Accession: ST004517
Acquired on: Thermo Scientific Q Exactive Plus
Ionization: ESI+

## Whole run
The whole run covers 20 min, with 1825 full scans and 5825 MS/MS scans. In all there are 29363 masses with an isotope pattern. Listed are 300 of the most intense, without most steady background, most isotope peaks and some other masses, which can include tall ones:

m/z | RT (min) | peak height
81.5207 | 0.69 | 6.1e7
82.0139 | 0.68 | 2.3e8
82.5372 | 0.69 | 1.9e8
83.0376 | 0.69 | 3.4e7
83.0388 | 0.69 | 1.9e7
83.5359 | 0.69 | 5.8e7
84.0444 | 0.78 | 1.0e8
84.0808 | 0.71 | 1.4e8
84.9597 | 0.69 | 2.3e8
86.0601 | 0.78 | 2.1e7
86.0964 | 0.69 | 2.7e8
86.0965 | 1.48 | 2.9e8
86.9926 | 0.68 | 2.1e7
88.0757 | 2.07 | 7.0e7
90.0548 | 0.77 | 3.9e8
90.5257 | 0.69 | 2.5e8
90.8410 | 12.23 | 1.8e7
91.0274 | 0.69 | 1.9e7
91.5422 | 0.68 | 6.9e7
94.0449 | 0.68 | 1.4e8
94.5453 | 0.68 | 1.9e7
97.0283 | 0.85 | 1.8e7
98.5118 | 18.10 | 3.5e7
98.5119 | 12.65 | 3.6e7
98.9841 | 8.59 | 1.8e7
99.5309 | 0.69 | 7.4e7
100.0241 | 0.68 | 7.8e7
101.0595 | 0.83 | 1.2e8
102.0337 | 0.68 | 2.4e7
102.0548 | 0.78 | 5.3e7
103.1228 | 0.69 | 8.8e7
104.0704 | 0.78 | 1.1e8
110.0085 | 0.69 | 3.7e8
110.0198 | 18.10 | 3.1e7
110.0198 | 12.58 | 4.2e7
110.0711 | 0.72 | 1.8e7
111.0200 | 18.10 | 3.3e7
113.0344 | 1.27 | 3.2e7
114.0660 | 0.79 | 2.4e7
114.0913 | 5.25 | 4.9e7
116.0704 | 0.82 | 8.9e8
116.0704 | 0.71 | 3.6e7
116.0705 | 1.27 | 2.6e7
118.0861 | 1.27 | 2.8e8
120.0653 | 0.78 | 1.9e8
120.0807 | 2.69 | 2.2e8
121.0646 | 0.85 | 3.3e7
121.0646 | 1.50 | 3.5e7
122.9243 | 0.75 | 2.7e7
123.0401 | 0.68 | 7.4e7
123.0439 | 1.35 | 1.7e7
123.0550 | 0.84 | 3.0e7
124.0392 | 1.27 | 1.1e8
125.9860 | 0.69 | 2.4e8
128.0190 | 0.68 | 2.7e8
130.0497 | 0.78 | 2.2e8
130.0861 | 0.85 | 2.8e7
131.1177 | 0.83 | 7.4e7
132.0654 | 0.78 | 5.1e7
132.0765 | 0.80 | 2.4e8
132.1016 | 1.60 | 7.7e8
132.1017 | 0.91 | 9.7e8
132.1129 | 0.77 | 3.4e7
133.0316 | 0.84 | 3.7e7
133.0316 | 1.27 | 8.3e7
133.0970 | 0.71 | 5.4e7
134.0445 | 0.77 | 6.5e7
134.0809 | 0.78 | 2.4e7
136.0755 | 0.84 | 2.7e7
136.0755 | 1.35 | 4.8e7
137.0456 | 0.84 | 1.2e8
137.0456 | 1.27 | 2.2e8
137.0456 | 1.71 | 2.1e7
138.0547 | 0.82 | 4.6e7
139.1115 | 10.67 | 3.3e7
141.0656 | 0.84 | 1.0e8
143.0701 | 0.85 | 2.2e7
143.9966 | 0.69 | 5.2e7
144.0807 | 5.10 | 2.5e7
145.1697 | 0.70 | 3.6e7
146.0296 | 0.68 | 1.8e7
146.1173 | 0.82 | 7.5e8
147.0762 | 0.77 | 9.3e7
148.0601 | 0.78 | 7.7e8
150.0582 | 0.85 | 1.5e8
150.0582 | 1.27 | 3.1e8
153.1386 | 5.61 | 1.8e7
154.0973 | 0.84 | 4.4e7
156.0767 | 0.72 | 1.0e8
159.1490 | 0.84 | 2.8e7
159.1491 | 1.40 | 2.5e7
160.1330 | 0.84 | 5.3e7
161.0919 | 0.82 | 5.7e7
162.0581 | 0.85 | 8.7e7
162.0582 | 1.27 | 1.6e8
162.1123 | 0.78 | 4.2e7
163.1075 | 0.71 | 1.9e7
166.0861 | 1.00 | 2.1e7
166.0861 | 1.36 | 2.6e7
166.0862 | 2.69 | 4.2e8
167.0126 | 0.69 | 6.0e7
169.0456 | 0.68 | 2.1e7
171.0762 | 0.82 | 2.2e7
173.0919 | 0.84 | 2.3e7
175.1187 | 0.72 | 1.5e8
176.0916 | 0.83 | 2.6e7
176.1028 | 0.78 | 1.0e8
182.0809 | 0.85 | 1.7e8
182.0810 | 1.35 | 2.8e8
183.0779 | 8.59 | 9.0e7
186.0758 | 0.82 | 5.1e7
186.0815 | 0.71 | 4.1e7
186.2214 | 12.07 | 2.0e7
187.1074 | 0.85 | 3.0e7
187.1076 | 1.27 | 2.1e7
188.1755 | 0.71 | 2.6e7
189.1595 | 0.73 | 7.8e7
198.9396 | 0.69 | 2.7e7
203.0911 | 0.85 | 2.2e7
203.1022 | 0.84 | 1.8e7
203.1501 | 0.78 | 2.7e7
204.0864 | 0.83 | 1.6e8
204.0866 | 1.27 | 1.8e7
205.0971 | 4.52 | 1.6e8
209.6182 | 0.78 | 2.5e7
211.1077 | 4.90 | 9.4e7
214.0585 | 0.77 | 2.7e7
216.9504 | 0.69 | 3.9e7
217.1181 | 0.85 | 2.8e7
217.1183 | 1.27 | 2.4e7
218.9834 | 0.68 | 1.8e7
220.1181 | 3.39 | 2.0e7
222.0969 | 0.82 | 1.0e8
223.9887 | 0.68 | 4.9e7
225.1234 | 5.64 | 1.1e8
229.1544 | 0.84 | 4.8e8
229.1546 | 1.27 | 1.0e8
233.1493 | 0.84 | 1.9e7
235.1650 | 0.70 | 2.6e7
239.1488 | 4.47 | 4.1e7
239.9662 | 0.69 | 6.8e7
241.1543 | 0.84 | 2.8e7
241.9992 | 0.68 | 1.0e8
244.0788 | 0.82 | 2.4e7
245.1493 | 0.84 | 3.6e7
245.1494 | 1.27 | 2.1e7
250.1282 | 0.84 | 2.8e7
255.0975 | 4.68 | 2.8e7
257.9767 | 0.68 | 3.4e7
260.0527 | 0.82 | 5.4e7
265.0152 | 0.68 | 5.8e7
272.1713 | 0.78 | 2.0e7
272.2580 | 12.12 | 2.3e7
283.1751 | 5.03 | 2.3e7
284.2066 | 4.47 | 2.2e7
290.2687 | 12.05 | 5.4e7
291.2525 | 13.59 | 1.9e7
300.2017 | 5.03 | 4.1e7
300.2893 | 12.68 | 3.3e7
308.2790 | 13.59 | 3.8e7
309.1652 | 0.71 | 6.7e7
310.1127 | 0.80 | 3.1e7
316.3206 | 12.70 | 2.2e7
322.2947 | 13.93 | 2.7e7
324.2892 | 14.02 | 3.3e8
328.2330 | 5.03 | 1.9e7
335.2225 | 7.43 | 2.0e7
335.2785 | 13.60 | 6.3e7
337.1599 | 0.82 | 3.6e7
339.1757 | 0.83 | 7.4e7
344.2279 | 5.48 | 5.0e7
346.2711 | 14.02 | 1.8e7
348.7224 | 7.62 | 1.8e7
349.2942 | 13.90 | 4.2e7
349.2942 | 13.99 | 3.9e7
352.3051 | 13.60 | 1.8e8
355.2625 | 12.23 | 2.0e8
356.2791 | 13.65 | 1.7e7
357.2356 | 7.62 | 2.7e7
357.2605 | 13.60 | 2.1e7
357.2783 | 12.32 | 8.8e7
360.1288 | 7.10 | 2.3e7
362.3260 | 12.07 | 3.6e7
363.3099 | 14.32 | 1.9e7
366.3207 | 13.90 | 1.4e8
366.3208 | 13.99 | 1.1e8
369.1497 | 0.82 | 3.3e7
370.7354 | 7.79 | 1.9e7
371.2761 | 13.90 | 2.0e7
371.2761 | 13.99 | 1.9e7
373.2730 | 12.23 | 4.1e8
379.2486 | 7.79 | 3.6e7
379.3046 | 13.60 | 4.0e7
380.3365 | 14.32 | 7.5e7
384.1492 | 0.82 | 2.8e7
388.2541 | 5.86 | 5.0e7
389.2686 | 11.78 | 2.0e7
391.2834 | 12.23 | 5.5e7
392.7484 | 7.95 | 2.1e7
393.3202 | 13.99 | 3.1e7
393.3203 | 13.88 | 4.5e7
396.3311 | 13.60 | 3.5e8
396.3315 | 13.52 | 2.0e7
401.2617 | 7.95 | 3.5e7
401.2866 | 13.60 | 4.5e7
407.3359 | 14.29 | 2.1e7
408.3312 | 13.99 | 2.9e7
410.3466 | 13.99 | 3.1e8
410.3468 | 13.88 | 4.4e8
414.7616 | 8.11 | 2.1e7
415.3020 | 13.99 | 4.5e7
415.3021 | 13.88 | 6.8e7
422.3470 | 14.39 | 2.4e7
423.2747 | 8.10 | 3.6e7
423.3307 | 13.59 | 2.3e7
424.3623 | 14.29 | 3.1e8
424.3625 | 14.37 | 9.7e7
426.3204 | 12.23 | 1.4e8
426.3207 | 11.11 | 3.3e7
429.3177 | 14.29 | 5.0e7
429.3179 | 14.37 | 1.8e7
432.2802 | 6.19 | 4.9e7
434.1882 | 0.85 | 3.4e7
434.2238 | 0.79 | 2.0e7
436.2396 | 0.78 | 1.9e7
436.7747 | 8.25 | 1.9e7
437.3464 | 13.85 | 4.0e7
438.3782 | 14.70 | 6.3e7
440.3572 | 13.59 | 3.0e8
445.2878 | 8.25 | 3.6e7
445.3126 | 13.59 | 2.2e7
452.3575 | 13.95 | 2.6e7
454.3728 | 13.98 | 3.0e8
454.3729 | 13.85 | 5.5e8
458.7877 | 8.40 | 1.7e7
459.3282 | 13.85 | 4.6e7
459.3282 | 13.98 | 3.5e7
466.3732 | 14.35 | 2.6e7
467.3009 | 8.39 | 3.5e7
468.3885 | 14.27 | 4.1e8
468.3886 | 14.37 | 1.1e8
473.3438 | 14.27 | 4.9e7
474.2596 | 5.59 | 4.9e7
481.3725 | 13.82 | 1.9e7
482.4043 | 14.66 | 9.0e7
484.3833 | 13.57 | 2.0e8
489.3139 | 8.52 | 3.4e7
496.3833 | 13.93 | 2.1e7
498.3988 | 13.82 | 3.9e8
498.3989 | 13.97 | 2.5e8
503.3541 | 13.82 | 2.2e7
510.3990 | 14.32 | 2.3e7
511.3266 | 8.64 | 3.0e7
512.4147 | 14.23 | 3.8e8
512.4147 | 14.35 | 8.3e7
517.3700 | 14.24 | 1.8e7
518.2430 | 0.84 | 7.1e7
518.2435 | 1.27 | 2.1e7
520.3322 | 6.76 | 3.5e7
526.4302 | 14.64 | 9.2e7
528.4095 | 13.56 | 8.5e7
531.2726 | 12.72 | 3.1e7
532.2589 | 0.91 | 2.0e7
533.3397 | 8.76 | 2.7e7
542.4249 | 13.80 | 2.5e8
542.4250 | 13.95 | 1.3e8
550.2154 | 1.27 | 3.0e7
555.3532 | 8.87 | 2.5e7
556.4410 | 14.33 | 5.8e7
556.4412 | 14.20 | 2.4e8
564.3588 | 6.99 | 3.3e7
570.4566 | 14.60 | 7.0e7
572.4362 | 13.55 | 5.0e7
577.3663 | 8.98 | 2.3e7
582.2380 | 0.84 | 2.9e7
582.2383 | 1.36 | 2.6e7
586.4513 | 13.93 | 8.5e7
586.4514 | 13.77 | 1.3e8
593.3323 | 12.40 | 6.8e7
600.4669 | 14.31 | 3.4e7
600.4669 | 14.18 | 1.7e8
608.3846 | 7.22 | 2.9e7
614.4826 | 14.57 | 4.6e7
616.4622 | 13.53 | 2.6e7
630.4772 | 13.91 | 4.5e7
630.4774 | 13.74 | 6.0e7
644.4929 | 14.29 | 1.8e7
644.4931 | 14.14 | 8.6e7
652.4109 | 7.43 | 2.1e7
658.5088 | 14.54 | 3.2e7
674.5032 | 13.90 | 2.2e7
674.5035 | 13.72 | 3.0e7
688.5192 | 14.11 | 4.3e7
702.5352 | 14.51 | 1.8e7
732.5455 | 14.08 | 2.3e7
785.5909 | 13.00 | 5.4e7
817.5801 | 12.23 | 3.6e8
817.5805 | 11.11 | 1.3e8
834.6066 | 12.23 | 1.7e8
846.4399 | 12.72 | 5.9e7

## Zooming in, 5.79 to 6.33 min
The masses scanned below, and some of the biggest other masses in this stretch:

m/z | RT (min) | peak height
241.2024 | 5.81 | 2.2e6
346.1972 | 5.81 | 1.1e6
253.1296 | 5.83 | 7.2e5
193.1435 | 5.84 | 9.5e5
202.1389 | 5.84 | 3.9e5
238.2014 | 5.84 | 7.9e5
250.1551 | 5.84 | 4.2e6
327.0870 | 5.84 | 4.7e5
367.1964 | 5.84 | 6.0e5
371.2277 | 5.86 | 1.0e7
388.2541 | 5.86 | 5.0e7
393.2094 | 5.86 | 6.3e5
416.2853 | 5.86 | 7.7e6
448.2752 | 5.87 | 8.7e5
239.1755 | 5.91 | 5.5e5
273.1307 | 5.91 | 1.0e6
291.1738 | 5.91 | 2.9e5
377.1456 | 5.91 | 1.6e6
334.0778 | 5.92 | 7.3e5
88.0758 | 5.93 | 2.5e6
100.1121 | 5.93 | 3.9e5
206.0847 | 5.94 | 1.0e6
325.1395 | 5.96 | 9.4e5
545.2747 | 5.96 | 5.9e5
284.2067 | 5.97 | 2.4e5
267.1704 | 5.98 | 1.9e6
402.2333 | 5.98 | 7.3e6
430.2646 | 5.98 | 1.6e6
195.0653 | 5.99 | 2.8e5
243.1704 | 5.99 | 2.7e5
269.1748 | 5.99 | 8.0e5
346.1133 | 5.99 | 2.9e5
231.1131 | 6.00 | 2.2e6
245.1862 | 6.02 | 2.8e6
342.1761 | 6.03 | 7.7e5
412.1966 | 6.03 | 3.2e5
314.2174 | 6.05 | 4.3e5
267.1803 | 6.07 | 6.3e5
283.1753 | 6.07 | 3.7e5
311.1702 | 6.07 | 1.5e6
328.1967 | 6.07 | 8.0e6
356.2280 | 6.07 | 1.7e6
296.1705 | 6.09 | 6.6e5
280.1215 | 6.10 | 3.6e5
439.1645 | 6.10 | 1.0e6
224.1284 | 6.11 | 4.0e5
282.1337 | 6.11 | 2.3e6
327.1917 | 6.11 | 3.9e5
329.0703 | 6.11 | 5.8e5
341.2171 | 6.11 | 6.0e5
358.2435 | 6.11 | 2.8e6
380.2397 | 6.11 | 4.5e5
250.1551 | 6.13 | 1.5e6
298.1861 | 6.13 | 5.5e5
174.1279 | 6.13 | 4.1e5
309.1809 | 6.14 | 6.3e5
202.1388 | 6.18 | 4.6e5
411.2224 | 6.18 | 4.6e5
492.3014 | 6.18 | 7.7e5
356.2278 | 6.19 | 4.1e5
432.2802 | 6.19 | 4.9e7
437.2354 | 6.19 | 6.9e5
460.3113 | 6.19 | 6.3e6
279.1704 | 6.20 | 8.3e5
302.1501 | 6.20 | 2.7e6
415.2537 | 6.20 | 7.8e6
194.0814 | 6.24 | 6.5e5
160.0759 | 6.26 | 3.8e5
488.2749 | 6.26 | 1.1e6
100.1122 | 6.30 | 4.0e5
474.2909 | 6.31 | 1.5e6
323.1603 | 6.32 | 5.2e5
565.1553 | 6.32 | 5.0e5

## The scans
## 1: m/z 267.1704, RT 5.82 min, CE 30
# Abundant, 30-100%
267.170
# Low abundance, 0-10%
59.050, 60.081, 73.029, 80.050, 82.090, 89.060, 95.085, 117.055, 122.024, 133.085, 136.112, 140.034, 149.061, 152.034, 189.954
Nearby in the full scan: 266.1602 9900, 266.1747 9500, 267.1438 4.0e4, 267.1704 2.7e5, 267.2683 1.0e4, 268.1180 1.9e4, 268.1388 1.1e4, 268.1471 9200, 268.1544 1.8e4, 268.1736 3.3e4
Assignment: Low-mass fragments fit 140.034 C6H6NO3+, 136.112 C9H14N+, 117.055 C5H9O3+, 95.085 C7H11+, 89.060 C4H9O2+, 80.050 C5H6N+, 73.029 C3H5O2+, 60.081 C3H10N+, 59.050 C3H7O+. Possible markers: 89.060 (polyethylene glycol unit).

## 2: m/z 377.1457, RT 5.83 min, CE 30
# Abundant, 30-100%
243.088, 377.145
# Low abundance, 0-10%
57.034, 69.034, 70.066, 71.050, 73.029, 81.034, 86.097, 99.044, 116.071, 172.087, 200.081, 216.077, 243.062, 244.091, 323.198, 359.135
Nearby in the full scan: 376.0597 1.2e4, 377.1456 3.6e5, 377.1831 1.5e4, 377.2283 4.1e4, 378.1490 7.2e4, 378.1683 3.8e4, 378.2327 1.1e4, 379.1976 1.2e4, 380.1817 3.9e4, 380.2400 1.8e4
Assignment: [M+H]+ of C17H20N4O6. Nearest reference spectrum Riboflavin, Cc1cc2nc3c(O)nc(=O)nc-3n(CC(O)C(O)C(O)CO)c2cc1C; the fit is partial, so an isomer is as likely. (Organoheterocyclic compounds / Pteridines and derivatives).
Fragment ions:
  57.034 C3H5O+
  69.034 C4H5O+
  71.050 C4H7O+
  73.029 C3H5O2+
  81.034 C5H5O+
  99.044 C5H7O2+
  172.087 C10H10N3+
  200.081 C11H10N3O+ loss of C6H11NO5
  216.077 C11H10N3O2+ loss of C6H11NO4
  243.088 C12H11N4O2+ loss of C5H10O4
  359.135 C17H19N4O5+ loss of H2O
  377.145 C17H21N4O6+ (precursor)

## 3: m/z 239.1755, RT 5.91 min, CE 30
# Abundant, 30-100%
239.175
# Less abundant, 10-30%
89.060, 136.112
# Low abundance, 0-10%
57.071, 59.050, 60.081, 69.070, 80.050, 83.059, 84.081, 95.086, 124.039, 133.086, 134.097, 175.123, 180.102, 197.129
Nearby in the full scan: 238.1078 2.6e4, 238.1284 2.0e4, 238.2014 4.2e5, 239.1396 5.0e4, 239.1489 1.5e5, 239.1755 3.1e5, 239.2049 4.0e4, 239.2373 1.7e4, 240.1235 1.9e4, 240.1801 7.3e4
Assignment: Ion formula probably C13H23N2O2+.
Fragment ions:
  57.071 C4H9+ loss of C9H14N2O2
  59.050 C3H7O+ loss of C10H16N2O
  60.081 C3H10N+ loss of C10H13NO2
  69.070 C5H9+ loss of C8H14N2O2
  80.050 C5H6N+ loss of C8H17NO2
  84.081 C5H10N+ loss of C8H13NO2
  95.086 C7H11+ loss of C6H12N2O2
  124.039 C6H6NO2+ loss of C7H17N
  134.097 C9H12N+ loss of C4H11NO2
  136.112 C9H14N+ loss of C4H9NO2
  175.123 C11H15N2+
  180.102 C10H14NO2+ loss of C3H9N
  197.129 C10H17N2O2+ loss of C3H6
  239.175 C13H23N2O2+ (precursor)

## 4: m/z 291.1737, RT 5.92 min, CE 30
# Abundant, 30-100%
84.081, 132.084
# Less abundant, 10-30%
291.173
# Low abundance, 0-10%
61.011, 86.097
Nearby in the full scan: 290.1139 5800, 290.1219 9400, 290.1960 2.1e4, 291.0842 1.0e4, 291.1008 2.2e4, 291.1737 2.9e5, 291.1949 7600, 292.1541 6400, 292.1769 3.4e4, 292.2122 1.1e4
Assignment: Likely formula C13H26N2O3S ([M+H]+, ion C13H27N2O3S+). Likely class: Carboxylic acids and derivatives.
Fragment ions:
  61.011 C2H5S+
  84.081 C5H10N+
  86.097 C5H12N+
  132.084 C6H14NS+ loss of C7H13NO3
  291.173 C13H27N2O3S+ (precursor)

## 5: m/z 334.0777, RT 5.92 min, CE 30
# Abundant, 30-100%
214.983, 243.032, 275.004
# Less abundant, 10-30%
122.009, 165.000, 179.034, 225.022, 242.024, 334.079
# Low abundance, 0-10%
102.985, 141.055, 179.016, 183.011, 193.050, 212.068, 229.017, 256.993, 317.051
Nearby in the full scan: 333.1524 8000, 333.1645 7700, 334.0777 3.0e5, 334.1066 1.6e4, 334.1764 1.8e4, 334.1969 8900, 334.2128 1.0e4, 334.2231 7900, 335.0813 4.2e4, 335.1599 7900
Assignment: Formula C13H19NO5S2 ([M+H]+), rings plus double bonds: 5. No structure assigned.
Fragment ions:
  102.985 C3H3O2S+
  141.055 C7H9O3+ loss of C6H11NO2S2
  165.000 C8H5O2S+
  179.016 C9H7O2S+
  179.034 C9H7O4+
  183.011 C8H7O3S+ loss of C5H13NO2S
  193.050 C10H9O4+
  214.983 C8H7O3S2+ loss of C5H13NO2
  225.022 C10H9O4S+
  229.017 C9H9O5S+ loss of C4H11NS
  242.024 C10H10O5S+•
  243.032 C10H11O5S+ loss of C3H9NS
  256.993 C10H9O4S2+
  275.004 C10H11O5S2+ loss of C3H9N
  317.051 C13H17O5S2+ loss of NH3
  334.079 C13H20NO5S2+ (precursor)

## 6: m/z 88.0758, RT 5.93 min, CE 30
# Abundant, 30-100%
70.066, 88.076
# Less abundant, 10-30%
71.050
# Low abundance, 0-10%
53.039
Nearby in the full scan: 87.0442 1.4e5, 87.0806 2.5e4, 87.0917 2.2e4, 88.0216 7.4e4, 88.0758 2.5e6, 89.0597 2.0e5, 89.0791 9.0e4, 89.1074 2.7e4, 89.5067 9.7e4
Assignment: Likely formula C4H9NO ([M+H]+, ion C4H10NO+).
Fragment ions:
  53.039 C4H5+ loss of H2O + NH3
  70.066 C4H8N+ loss of H2O
  71.050 C4H7O+ loss of NH3
  88.076 C4H10NO+ (precursor)
Structure candidates for C4H9NO [M+H]+, most likely first:
  0.13 3-iminobutan-2-ol, CC(=N)C(C)O
  0.08 4-iminobutan-2-ol, CC(O)CC=N
  0.05 4-iminobutan-1-ol, N=CCCCO
  0.74 something else

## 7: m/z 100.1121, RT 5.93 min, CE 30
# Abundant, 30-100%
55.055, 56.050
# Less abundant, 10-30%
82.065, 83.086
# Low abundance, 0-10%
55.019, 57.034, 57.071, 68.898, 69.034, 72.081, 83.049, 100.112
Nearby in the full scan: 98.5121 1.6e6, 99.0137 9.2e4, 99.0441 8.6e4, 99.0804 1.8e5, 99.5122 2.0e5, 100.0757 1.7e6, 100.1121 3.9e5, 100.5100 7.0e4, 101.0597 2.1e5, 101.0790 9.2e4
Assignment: Likely formula C6H13N ([M+H]+, ion C6H14N+).
Fragment ions:
  55.055 C4H7+ loss of C2H7N
  56.050 C3H6N+ loss of C3H8
  72.081 C4H10N+ loss of C2H4
  83.086 C6H11+ loss of NH3
  100.112 C6H14N+ (precursor)
Structure candidates for C6H13N [M+H]+, most likely first:
  0.44 Cyclohexylamine, NC1CCCCC1
  0.56 something else

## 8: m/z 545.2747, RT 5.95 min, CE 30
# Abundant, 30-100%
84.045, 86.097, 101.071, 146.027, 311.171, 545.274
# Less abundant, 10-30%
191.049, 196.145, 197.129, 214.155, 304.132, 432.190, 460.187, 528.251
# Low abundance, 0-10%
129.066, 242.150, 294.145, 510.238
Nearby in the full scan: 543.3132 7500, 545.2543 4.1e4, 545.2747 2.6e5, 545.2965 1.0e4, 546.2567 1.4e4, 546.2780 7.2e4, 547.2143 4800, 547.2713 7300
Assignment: Ion formula probably C23H41N6O7S+.
Fragment ions:
  84.045 C4H6NO+
  86.097 C5H12N+
  101.071 C4H9N2O+
  129.066 C5H9N2O2+
  146.027 C5H8NO2S+
  196.145 C10H18N3O+
  197.129 C10H17N2O2+
  214.155 C10H20N3O2+
  242.150 C11H20N3O3+
  294.145 C14H20N3O4+
  311.171 C14H23N4O4+
  432.190 C17H30N5O6S+ loss of C6H11NO
  460.187 C18H30N5O7S+ loss of C5H11N
  510.238 C23H36N5O6S+ loss of H2O + NH3
  528.251 C23H38N5O7S+ loss of NH3
  545.274 C23H41N6O7S+ (precursor)

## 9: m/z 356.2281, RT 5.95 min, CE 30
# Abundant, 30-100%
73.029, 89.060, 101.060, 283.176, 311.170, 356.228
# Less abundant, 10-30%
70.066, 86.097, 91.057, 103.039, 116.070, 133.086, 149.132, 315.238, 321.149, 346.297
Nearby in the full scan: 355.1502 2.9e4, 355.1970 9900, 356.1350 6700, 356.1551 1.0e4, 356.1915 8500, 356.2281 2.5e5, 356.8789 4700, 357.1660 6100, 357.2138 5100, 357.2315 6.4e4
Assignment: Ion formula C15H34NO8+; adduct and structure open.
Fragment ions:
  73.029 C3H5O2+
  89.060 C4H9O2+
  101.060 C5H9O2+
  103.039 C4H7O3+
  149.132 C11H17+
  283.176 C12H27O7+ loss of C3H7NO
  311.170 C13H27O8+ loss of C2H7N
  356.228 C15H34NO8+ (precursor)

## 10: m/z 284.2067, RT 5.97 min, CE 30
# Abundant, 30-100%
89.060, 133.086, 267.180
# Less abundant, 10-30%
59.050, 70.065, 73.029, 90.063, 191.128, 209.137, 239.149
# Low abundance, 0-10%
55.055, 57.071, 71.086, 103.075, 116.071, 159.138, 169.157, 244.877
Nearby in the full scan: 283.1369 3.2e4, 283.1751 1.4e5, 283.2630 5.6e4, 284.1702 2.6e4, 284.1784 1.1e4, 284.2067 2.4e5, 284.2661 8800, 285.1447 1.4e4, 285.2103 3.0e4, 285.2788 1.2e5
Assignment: Likely formula C12H26O6 ([M+NH4]+, ion C12H30NO6+). Likely class: Organooxygen compounds.
Fragment ions:
  55.055 C4H7+
  57.071 C4H9+
  59.050 C3H7O+
  71.086 C5H11+
  73.029 C3H5O2+
  89.060 C4H9O2+
  103.075 C5H11O2+
  159.138 C9H19O2+
  191.128 C9H19O4+
  209.137 C9H21O5+ loss of C3H9NO
  239.149 C10H23O6+ loss of C2H7N
  267.180 C12H27O6+ loss of NH3
Structure candidates for C12H26O6 [M+NH4]+, most likely first:
  0.05 CC(CO)OCC(C)OCCOCCOCCO (in silico)
  0.05 CC(O)COC(C)COCCOCCOCCO (in silico)
  0.03 COCCOCCOCCOCCOC(C)CO
  0.87 something else

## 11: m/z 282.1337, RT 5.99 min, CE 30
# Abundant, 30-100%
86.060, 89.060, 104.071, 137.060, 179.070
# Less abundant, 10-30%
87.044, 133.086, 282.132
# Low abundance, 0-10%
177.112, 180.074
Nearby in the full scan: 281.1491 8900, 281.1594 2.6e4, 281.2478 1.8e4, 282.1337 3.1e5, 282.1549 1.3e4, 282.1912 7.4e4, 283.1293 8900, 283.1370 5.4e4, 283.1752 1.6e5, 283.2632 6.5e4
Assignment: Ion formula C14H20NO5+; adduct and structure open.
Fragment ions:
  86.060 C4H8NO+ loss of C10H12O4
  87.044 C4H7O2+ loss of C10H13NO3
  89.060 C4H9O2+ loss of C10H11NO3
  104.071 C4H10NO2+ loss of C10H10O3
  137.060 C8H9O2+ loss of C6H11NO3
  177.112 C8H17O4+ loss of C6H3NO
  179.070 C10H11O3+ loss of C4H9NO2
  282.132 C14H20NO5+ (precursor)

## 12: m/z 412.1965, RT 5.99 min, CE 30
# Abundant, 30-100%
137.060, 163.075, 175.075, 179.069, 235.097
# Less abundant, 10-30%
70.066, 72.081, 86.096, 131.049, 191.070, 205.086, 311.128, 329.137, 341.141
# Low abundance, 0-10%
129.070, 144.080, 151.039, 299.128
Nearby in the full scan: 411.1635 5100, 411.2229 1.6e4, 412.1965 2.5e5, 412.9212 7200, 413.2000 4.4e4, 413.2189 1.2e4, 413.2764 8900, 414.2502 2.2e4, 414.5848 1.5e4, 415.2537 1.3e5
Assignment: Likely formula C20H26O8 ([M+NH4]+, ion C20H30NO8+).
Fragment ions:
  129.070 C10H9+
  131.049 C9H7O+
  137.060 C8H9O2+
  151.039 C8H7O3+
  163.075 C10H11O2+
  175.075 C11H11O2+
  179.069 C10H11O3+
  191.070 C11H11O3+
  205.086 C12H13O3+
  235.097 C13H15O4+ loss of C7H15NO4
  299.128 C18H19O4+
  311.128 C19H19O4+
  329.137 C19H21O5+

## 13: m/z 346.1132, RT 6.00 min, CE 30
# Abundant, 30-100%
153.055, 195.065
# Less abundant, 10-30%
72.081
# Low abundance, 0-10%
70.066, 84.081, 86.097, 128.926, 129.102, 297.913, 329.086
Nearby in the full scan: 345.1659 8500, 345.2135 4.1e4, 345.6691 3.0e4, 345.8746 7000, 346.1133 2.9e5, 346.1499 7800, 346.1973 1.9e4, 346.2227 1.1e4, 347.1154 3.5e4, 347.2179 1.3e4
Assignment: Ion formula probably C14H20NO9+.
Fragment ions:
  153.055 C8H9O3+ loss of C6H11NO6
  195.065 C10H11O4+ loss of C4H9NO5

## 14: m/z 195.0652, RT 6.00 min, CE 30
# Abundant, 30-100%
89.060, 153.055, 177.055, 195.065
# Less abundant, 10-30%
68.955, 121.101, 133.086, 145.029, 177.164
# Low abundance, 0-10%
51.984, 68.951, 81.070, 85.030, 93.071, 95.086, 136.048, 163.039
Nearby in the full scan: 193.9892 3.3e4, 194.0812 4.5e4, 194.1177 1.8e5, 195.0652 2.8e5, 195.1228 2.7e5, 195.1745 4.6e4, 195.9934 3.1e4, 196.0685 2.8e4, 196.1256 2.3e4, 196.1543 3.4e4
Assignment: Appears at about the same time as scan 13, which has this ion among its fragments, so it may be a piece formed before the scan. Without that clue: Ion formula C10H11O4+; adduct and structure open. The spectrum may be mixed.

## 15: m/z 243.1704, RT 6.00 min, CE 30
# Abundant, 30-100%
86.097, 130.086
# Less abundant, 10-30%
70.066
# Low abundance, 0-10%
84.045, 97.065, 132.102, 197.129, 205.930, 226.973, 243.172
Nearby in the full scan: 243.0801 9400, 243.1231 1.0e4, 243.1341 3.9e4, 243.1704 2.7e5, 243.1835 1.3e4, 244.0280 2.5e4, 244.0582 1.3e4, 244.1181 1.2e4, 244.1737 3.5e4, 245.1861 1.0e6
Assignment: Likely formula C12H22N2O3 ([M+H]+, ion C12H23N2O3+). Likely class: Carboxylic acids and derivatives.
Fragment ions:
  70.066 C4H8N+ loss of C8H15NO3
  84.045 C4H6NO+ loss of C8H17NO2
  86.097 C5H12N+ loss of C7H11NO3
  97.065 C6H9O+ loss of C6H14N2O2
  130.086 C6H12NO2+ loss of C6H11NO
  132.102 C6H14NO2+ loss of C6H9NO
  197.129 C10H17N2O2+ loss of C2H6O
  243.172 C12H23N2O3+ (precursor)

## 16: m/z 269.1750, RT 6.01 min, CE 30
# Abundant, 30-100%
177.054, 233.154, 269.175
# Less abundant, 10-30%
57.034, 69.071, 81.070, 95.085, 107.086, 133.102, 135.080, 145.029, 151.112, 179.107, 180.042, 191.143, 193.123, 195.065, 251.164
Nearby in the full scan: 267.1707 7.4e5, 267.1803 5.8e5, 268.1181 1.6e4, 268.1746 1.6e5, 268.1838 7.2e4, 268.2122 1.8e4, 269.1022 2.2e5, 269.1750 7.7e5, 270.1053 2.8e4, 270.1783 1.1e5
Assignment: Ion formula C15H25O4+; adduct and structure open.
Fragment ions:
  57.034 C3H5O+
  69.071 C5H9+
  81.070 C6H9+ loss of C9H16O4
  95.085 C7H11+ loss of C8H14O4
  107.086 C8H11+ loss of C7H14O4
  135.080 C9H11O+ loss of C6H14O3
  151.112 C10H15O+ loss of C5H10O3
  179.107 C11H15O2+ loss of C4H10O2
  191.143 C13H19O+ loss of C2H6O3
  193.123 C12H17O2+ loss of C3H8O2
  233.154 C15H21O2+ loss of 2 H2O
  251.164 C15H23O3+ loss of H2O
  269.175 C15H25O4+ (precursor)

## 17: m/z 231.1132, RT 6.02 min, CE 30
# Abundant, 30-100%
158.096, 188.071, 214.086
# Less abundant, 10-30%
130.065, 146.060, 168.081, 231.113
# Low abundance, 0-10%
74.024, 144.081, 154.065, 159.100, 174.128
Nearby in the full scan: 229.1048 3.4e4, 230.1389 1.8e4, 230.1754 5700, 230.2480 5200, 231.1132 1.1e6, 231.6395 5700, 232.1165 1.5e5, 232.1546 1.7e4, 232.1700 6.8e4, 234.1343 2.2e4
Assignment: [M+H]+, C13H14N2O2, CC1NC(C(=O)O)Cc2c1[nH]c1ccccc21, Tetrahydroharman-3-carboxylic acid [level 2]. Class: Alkaloids and derivatives > Harmala alkaloids.
Fragment ions:
  74.024 C2H4NO2+ loss of C11H11N
  130.065 C9H8N+ indolylmethyl (quinolinium)
  144.081 C10H10N+ loss of C3H5NO2
  146.060 C9H8NO+ loss of C4H7NO
  154.065 C11H8N+ loss of C2H7NO2
  158.096 C11H12N+ loss of C2H3NO2
  168.081 C12H10N+ loss of CH5NO2
  188.071 C11H10NO2+ loss of C2H5N
  214.086 C13H12NO2+ loss of NH3
  231.113 C13H15N2O2+ (precursor)

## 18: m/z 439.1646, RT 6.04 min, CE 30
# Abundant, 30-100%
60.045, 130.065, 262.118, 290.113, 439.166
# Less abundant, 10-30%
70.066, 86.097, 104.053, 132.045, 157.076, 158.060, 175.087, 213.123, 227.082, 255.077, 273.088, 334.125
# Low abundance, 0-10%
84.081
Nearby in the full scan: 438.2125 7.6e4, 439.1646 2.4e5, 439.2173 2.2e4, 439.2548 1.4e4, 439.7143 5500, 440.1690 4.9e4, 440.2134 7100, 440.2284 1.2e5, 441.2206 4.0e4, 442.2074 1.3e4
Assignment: Likely formula C19H26N4O6S ([M+H]+, ion C19H27N4O6S+). Likely class: Carboxylic acids and derivatives.
Fragment ions:
  60.045 C2H6NO+
  70.066 C4H8N+
  84.081 C5H10N+
  86.097 C5H12N+
  104.053 C4H10NS+
  130.065 C9H8N+
  132.045 C8H6NO+
  157.076 C10H9N2+
  158.060 C10H8NO+
  175.087 C10H11N2O+
  213.123 C10H17N2O3+
  227.082 C13H11N2O2+
  262.118 C13H16N3O3+ loss of C6H11NO3S
  273.088 C14H13N2O4+ loss of C5H14N2O2S
  290.113 C14H16N3O4+ loss of C5H11NO2S
  439.166 C19H27N4O6S+ (precursor)
Structure candidates for C19H26N4O6S [M+H]+, most likely first:
  0.12 CSCCC(NC(=O)C(CC1(O)C=Nc2ccccc21)NC(=O)C(N)CO)C(=O)O (in silico)
  0.88 something else

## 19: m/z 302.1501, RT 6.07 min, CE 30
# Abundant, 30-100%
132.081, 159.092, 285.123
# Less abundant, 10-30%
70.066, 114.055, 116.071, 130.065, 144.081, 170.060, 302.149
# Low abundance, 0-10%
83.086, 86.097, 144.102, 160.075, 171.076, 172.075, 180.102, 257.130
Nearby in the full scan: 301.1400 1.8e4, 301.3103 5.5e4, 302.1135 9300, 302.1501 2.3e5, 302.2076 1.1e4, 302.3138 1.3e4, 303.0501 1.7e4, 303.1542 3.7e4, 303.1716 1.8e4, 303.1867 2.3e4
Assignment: C16H19N3O3, [M+H]+: trp-pro or an isomer (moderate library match). NC(Cc1c[nH]c2ccccc12)C(=O)N1CCCC1C(=O)O. Compound class: Organic acids and derivatives / Carboxylic acids and derivatives.
Fragment ions:
  132.081 C9H10N+ loss of C7H10N2O3
  144.081 C10H10N+ loss of C6H10N2O3
  159.092 C10H11N2+ loss of C6H9NO3
  170.060 C11H8NO+ loss of C5H12N2O2
  285.123 C16H17N2O3+ loss of NH3
  302.149 C16H20N3O3+ (precursor)

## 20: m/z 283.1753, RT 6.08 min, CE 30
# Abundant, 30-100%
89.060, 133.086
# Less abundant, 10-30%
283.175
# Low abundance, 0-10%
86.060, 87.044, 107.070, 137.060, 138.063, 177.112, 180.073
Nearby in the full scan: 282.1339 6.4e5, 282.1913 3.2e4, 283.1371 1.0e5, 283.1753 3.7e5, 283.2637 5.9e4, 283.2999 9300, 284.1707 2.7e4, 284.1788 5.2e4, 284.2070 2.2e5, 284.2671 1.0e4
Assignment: Elutes with scan 9, which has this ion among its fragments, so it may be a piece formed before the scan. From this scan alone: Putatively Hexaethylene glycol (C12H26O7, [M+H]+): C(COCCO)OCCOCCOCCOCCO. (Organic oxygen compounds > Organooxygen compounds).
Fragment ions:
  87.044 C4H7O2+
  89.060 C4H9O2+ (piece *CCOCCO)
  177.112 C8H17O4+ (piece *CCOCCOCCOCCO)
  283.175 C12H27O7+ (precursor)

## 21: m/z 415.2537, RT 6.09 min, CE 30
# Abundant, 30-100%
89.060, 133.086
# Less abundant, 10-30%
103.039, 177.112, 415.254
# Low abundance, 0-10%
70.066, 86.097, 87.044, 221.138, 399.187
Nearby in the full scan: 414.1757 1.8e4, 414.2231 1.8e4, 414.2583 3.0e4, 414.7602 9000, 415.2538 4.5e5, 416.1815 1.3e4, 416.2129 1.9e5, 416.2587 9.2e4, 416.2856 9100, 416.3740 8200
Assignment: [M+H]+ of C18H38O10. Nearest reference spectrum Nonaethylene glycol, OCCOCCOCCOCCOCCOCCOCCOCCOCCO; the fit is partial, so an isomer is as likely. Belongs to Organooxygen compounds.
Fragment ions:
  87.044 C4H7O2+
  89.060 C4H9O2+
  177.112 C8H17O4+
  221.138 C10H21O5+ loss of C8H18O5
  415.254 C18H39O10+ (precursor)

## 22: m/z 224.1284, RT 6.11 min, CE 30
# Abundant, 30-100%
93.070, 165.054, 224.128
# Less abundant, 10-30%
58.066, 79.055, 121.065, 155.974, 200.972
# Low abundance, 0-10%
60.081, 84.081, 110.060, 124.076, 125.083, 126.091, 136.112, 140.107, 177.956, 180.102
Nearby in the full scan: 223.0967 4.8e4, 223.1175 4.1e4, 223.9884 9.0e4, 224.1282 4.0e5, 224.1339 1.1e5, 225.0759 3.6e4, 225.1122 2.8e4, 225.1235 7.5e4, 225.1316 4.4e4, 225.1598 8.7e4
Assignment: Ion formula C12H18NO3+; adduct and structure open.
Fragment ions:
  58.066 C3H8N+ loss of C9H10O3
  60.081 C3H10N+ loss of C9H8O3
  79.055 C6H7+ loss of C6H11NO3
  84.081 C5H10N+ loss of C7H8O3
  93.070 C7H9+ loss of C5H9NO3
  110.060 C6H8NO+ loss of C6H10O2
  121.065 C8H9O+ loss of C4H9NO2
  124.076 C7H10NO+ loss of C5H8O2
  126.091 C7H12NO+ loss of C5H6O2
  136.112 C9H14N+ loss of C3H4O3
  140.107 C8H14NO+ loss of C4H4O2
  165.054 C9H9O3+ loss of C3H9N
  180.102 C10H14NO2+ loss of C2H4O
  224.128 C12H18NO3+ (precursor)

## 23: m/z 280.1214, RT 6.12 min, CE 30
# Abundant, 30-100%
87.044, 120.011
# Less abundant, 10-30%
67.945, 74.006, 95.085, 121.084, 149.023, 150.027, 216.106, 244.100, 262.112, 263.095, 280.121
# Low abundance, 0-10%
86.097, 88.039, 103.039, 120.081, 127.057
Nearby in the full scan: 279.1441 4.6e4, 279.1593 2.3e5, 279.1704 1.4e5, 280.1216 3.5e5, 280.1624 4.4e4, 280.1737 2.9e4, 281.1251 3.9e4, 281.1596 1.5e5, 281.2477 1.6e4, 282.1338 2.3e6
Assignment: Likely formula C11H21NO5S ([M+H]+, ion C11H22NO5S+). Likely class: Carboxylic acids and derivatives.
Fragment ions:
  74.006 C2H4NS+
  86.097 C5H12N+ loss of C6H10O5S
  87.044 C4H7O2+ loss of C7H15NO3S
  88.039 C3H6NO2+ loss of C8H16O3S
  95.085 C7H11+ loss of C4H11NO5S
  103.039 C4H7O3+ loss of C7H15NO2S
  120.011 C3H6NO2S+ loss of C8H16O3
  120.081 C8H10N+
  127.057 C7H11S+ loss of C4H11NO5
  149.023 C8H5O3+
  216.106 C10H18NO2S+ loss of CH2O2 + H2O
  244.100 C11H18NO3S+ loss of 2 H2O
  262.112 C11H20NO4S+ loss of H2O
  263.095 C11H19O5S+ loss of NH3
  280.121 C11H22NO5S+ (precursor)

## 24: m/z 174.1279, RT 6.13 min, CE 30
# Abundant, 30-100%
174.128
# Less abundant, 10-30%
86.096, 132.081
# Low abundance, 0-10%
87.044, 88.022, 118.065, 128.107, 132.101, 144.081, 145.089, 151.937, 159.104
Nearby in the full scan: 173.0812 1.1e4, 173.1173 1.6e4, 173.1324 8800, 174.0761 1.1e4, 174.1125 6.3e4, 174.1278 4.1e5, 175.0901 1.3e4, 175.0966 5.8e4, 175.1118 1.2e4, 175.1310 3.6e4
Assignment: Ion formula C12H16N+; adduct and structure open.
Fragment ions:
  86.096 C5H12N+ loss of C7H4
  118.065 C8H8N+ loss of C4H8
  132.081 C9H10N+ loss of C3H6
  144.081 C10H10N+ loss of C2H6
  145.089 C10H11N+•
  159.104 C11H13N+•
  174.128 C12H16N+ (precursor)
Structure candidates for C12H15N [M+H]+, most likely first:
  0.35 2,2,4-Trimethyl-1,2-dihydroquinoline, CC1=CC(C)(C)Nc2ccccc21
  0.65 something else

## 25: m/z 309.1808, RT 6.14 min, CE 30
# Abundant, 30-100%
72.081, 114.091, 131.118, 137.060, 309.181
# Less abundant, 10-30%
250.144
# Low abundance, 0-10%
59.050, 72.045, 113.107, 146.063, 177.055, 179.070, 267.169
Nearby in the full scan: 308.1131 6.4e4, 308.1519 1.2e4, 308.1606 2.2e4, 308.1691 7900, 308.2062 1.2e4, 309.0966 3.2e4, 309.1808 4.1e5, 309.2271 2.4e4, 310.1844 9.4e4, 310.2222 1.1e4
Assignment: Likely formula C16H24N2O4 ([M+H]+, ion C16H25N2O4+). Likely class: Phenols.
Fragment ions:
  59.050 C3H7O+
  72.045 C3H6NO+
  72.081 C4H10N+
  113.107 C6H13N2+ loss of C10H12O4
  114.091 C6H12NO+ loss of C10H13NO3
  131.118 C6H15N2O+ loss of C10H10O3
  137.060 C8H9O2+ loss of C8H16N2O2
  177.055 C10H9O3+ loss of C6H16N2O
  179.070 C10H11O3+ loss of C6H14N2O
  250.144 C14H20NO3+ loss of C2H5NO
  267.169 C14H23N2O3+ loss of C2H2O
  309.181 C16H25N2O4+ (precursor)
Structure candidates for C16H24N2O4 [M+H]+, most likely first:
  0.22 COc1cc(CCC(=O)NCCCCNC(C)=O)ccc1O (in silico)
  0.78 something else

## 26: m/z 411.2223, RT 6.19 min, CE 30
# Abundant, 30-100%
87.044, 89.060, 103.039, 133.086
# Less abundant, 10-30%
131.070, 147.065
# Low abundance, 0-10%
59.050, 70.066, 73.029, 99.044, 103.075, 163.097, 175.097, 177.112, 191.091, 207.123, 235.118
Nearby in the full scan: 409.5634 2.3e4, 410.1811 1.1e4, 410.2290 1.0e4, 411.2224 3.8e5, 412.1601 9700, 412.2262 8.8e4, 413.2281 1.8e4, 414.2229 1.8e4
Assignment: Likely formula C18H34O10 ([M+H]+, ion C18H35O10+).
Fragment ions:
  59.050 C3H7O+
  87.044 C4H7O2+
  89.060 C4H9O2+
  103.039 C4H7O3+
  103.075 C5H11O2+
  131.070 C6H11O3+
  147.065 C6H11O4+
  163.097 C7H15O4+
  175.097 C8H15O4+
  177.112 C8H17O4+
  191.091 C8H15O5+
  207.123 C9H19O5+
Structure candidates for C18H34O10 [M+H]+, most likely first:
  0.15 O=C1COCCOCCOCCOCCOCCOCCOCCOCCO1 (in silico)
  0.85 something else

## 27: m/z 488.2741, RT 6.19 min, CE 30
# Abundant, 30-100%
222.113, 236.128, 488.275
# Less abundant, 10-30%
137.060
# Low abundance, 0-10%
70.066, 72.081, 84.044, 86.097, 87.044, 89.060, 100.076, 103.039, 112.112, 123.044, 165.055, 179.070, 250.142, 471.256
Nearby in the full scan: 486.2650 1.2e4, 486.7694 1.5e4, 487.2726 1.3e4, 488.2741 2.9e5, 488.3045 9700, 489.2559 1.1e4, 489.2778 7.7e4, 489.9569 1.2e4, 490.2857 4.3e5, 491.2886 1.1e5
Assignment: Ion formula C26H38N3O6+; adduct and structure open. Likely class: Phenols.
Fragment ions:
  70.066 C4H8N+
  72.081 C4H10N+
  84.044 C4H6NO+
  86.097 C5H12N+
  87.044 C4H7O2+
  100.076 C5H10NO+
  103.039 C4H7O3+
  112.112 C7H14N+
  123.044 C7H7O2+
  137.060 C8H9O2+
  165.055 C9H9O3+
  179.070 C10H11O3+
  222.113 C12H16NO3+
  236.128 C13H18NO3+
  488.275 C26H38N3O6+ (precursor)

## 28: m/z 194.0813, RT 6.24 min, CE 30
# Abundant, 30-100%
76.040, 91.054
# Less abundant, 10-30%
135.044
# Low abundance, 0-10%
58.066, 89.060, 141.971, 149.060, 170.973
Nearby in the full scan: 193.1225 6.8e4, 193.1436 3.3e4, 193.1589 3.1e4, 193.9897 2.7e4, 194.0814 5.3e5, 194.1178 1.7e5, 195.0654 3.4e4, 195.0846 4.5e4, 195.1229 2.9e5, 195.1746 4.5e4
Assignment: C10H11NO3, seen as [M+H]+; assigned to Phenylacetylglycine, O=C(O)CNC(=O)Cc1ccccc1. Likely class: Carboxylic acids and derivatives.
Fragment ions:
  58.066 C3H8N+ loss of C7H4O3
  76.040 C2H6NO2+ loss of C8H6O
  89.060 C4H9O2+ loss of C6H3NO
  91.054 C7H7+ benzyl/tropylium
  135.044 C8H7O2+ loss of C2H5NO
  149.060 C9H9O2+ loss of CH3NO
Structure candidates for C10H11NO3 [M+H]+, most likely first:
  0.92 Phenylacetylglycine, O=C(O)CNC(=O)Cc1ccccc1
  0.08 something else

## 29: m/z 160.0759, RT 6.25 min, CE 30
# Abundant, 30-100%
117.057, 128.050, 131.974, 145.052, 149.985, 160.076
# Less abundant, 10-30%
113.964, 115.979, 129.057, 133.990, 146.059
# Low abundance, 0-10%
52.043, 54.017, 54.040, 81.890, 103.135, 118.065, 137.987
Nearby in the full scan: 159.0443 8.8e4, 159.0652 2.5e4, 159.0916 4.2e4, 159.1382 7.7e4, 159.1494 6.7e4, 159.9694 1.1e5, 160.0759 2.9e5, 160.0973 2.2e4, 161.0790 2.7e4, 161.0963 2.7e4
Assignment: Ion formula probably C10H10NO+. This spectrum alone may not be enough to confirm it.
Fragment ions:
  117.057 C8H7N+•
  118.065 C8H8N+ loss of C2H2O
  128.050 C9H6N+ loss of CH4O
  129.057 C9H7N+•
  145.052 C9H7NO+•
  146.059 C9H8NO+ loss of CH2
  160.076 C10H10NO+ (precursor)

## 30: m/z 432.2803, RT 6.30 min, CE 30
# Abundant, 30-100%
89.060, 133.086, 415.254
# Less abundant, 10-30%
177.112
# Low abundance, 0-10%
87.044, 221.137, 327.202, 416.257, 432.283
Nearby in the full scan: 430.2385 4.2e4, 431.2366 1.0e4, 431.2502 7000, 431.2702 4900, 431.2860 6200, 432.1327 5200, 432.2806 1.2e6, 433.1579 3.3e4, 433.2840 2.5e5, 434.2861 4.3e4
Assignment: This mass peaks at the same time as that of scan 21, and the two masses fit one molecule, C18H38O10, as [M+H]+ there and [M+NH4]+ here. Likely Nonaethylene glycol, OCCOCCOCCOCCOCCOCCOCCOCCOCCO (C18H38O10, [M+NH4]+). Likely class: Organooxygen compounds.
Fragment ions:
  87.044 C4H7O2+
  89.060 C4H9O2+ (piece *CCOCCO)
  177.112 C8H17O4+ (piece *CCOCCOCCOCCO)
  415.254 C18H39O10+ loss of NH3
  432.283 C18H42NO10+ (precursor)
Structure candidates for C18H38O10 [M+NH4]+, most likely first:
  0.87 Nonaethylene glycol, OCCOCCOCCOCCOCCOCCOCCOCCOCCO
  0.13 something else

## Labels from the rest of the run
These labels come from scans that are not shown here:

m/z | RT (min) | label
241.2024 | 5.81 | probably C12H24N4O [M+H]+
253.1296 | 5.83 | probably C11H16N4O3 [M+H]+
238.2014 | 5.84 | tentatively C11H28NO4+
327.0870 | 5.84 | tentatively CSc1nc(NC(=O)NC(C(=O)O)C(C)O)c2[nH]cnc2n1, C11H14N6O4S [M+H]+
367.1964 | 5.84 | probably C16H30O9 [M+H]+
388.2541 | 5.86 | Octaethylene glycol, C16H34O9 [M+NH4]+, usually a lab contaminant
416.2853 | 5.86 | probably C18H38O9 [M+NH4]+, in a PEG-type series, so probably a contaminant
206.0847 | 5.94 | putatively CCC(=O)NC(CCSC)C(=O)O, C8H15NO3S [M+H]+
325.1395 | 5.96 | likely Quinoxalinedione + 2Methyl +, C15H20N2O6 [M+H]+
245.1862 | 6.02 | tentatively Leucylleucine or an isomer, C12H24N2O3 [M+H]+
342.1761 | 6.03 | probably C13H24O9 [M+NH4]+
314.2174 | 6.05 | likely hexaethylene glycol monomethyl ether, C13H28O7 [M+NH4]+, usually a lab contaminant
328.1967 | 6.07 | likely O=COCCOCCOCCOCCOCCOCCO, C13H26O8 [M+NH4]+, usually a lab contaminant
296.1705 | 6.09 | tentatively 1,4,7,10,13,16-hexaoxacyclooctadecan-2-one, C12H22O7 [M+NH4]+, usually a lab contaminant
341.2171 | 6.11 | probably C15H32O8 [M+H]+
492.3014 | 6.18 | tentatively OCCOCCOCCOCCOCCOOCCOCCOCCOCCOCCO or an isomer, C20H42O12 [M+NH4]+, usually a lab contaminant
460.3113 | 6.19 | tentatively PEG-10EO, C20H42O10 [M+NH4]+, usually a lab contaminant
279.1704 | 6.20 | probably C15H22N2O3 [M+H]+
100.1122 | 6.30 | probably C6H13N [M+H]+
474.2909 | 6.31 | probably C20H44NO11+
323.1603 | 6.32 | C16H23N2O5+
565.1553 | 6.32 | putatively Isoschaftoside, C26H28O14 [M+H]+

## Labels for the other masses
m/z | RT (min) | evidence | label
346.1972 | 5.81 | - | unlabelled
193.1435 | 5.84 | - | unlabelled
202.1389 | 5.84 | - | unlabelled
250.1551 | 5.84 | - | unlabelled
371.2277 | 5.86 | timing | probably [M+H]+ of the molecule that gives 388.2541 (Octaethylene glycol), usually a lab contaminant
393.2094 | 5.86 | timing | probably [M+Na]+ of the molecule that gives 388.2541 (Octaethylene glycol), usually a lab contaminant
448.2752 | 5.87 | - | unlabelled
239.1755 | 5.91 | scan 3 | tentatively C13H23N2O2+
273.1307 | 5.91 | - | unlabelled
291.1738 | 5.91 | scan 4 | probably C13H26N2O3S [M+H]+
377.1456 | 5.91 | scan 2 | tentatively Riboflavin or an isomer, C17H20N4O6 [M+H]+
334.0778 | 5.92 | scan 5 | probably C13H19NO5S2 [M+H]+
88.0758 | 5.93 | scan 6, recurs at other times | probably C4H9NO [M+H]+ (perhaps background, or a peak's tail)
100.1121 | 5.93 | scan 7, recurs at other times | probably C6H13N [M+H]+ (perhaps background, or a peak's tail)
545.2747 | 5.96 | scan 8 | tentatively C23H41N6O7S+
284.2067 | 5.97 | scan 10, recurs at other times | probably C12H26O6 [M+NH4]+ (perhaps background, or a peak's tail)
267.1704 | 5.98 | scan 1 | unlabelled
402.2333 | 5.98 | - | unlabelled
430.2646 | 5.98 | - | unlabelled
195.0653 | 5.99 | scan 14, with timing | C10H11O4+, probably an in-source fragment of the molecule that gives 346.1133 (tentatively C14H20NO9+)
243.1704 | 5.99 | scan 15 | probably C12H22N2O3 [M+H]+
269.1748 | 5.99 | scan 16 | C15H25O4+
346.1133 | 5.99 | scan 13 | tentatively C14H20NO9+
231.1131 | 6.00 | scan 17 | putatively Tetrahydroharman-3-carboxylic acid, C13H14N2O2 [M+H]+
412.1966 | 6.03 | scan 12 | probably C20H26O8 [M+NH4]+
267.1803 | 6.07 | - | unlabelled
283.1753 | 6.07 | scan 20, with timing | putatively Hexaethylene glycol, C12H26O7 [M+H]+, usually a lab contaminant, though it may just be an in-source fragment of the molecule that gives 356.2280 (C15H34NO8+)
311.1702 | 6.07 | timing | probably [M+H]+ of the molecule that gives 328.1967 (likely O=COCCOCCOCCOCCOCCOCCO), usually a lab contaminant
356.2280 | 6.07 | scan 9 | C15H34NO8+
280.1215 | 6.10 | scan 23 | probably C11H21NO5S [M+H]+
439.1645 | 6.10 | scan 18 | probably C19H26N4O6S [M+H]+
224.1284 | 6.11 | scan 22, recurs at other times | C12H18NO3+ (perhaps background, or a peak's tail)
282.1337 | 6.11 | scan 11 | C14H20NO5+
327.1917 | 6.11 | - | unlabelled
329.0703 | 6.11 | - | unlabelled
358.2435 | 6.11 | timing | probably [M+NH4]+ of the molecule that gives 341.2171 (C15H32O8)
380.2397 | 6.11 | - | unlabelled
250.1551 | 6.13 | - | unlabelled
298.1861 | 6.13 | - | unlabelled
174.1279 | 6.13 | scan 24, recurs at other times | C12H16N+ (perhaps background, or a peak's tail)
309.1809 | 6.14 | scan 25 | probably C16H24N2O4 [M+H]+
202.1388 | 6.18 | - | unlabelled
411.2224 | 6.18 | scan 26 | probably C18H34O10 [M+H]+
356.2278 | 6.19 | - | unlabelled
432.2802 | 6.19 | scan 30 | likely Nonaethylene glycol, C18H38O10 [M+NH4]+, usually a lab contaminant
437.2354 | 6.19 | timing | probably [M+Na]+ of the molecule that gives 432.2802 (likely Nonaethylene glycol), usually a lab contaminant
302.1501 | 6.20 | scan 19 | tentatively trp-pro or an isomer, C16H19N3O3 [M+H]+
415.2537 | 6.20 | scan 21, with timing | probably [M+H]+ of the molecule that gives 432.2802 (likely Nonaethylene glycol), usually a lab contaminant
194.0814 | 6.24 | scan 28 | Phenylacetylglycine, C10H11NO3 [M+H]+
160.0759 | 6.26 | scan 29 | tentatively C10H10NO+
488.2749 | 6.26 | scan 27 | C26H38N3O6+

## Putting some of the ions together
- At 5.86 min, 3 masses probably come from one molecule, Octaethylene glycol (C16H34O9), usually a lab contaminant: 388.2541 [M+NH4]+, 371.2277 [M+H]+ and 393.2094 [M+Na]+.
- At 6.07 min, 2 masses probably come from one molecule, likely O=COCCOCCOCCOCCOCCOCCO (C13H26O8), usually a lab contaminant: 328.1967 [M+NH4]+ and 311.1702 [M+H]+.
- At 6.11 min, 2 masses probably come from one molecule, C15H32O8: 341.2171 [M+H]+ and 358.2435 [M+NH4]+.
- At 6.19 min, 3 masses probably come from one molecule, likely Nonaethylene glycol (C18H38O10), usually a lab contaminant: 432.2802 [M+NH4]+, 415.2537 [M+H]+ and 437.2354 [M+Na]+.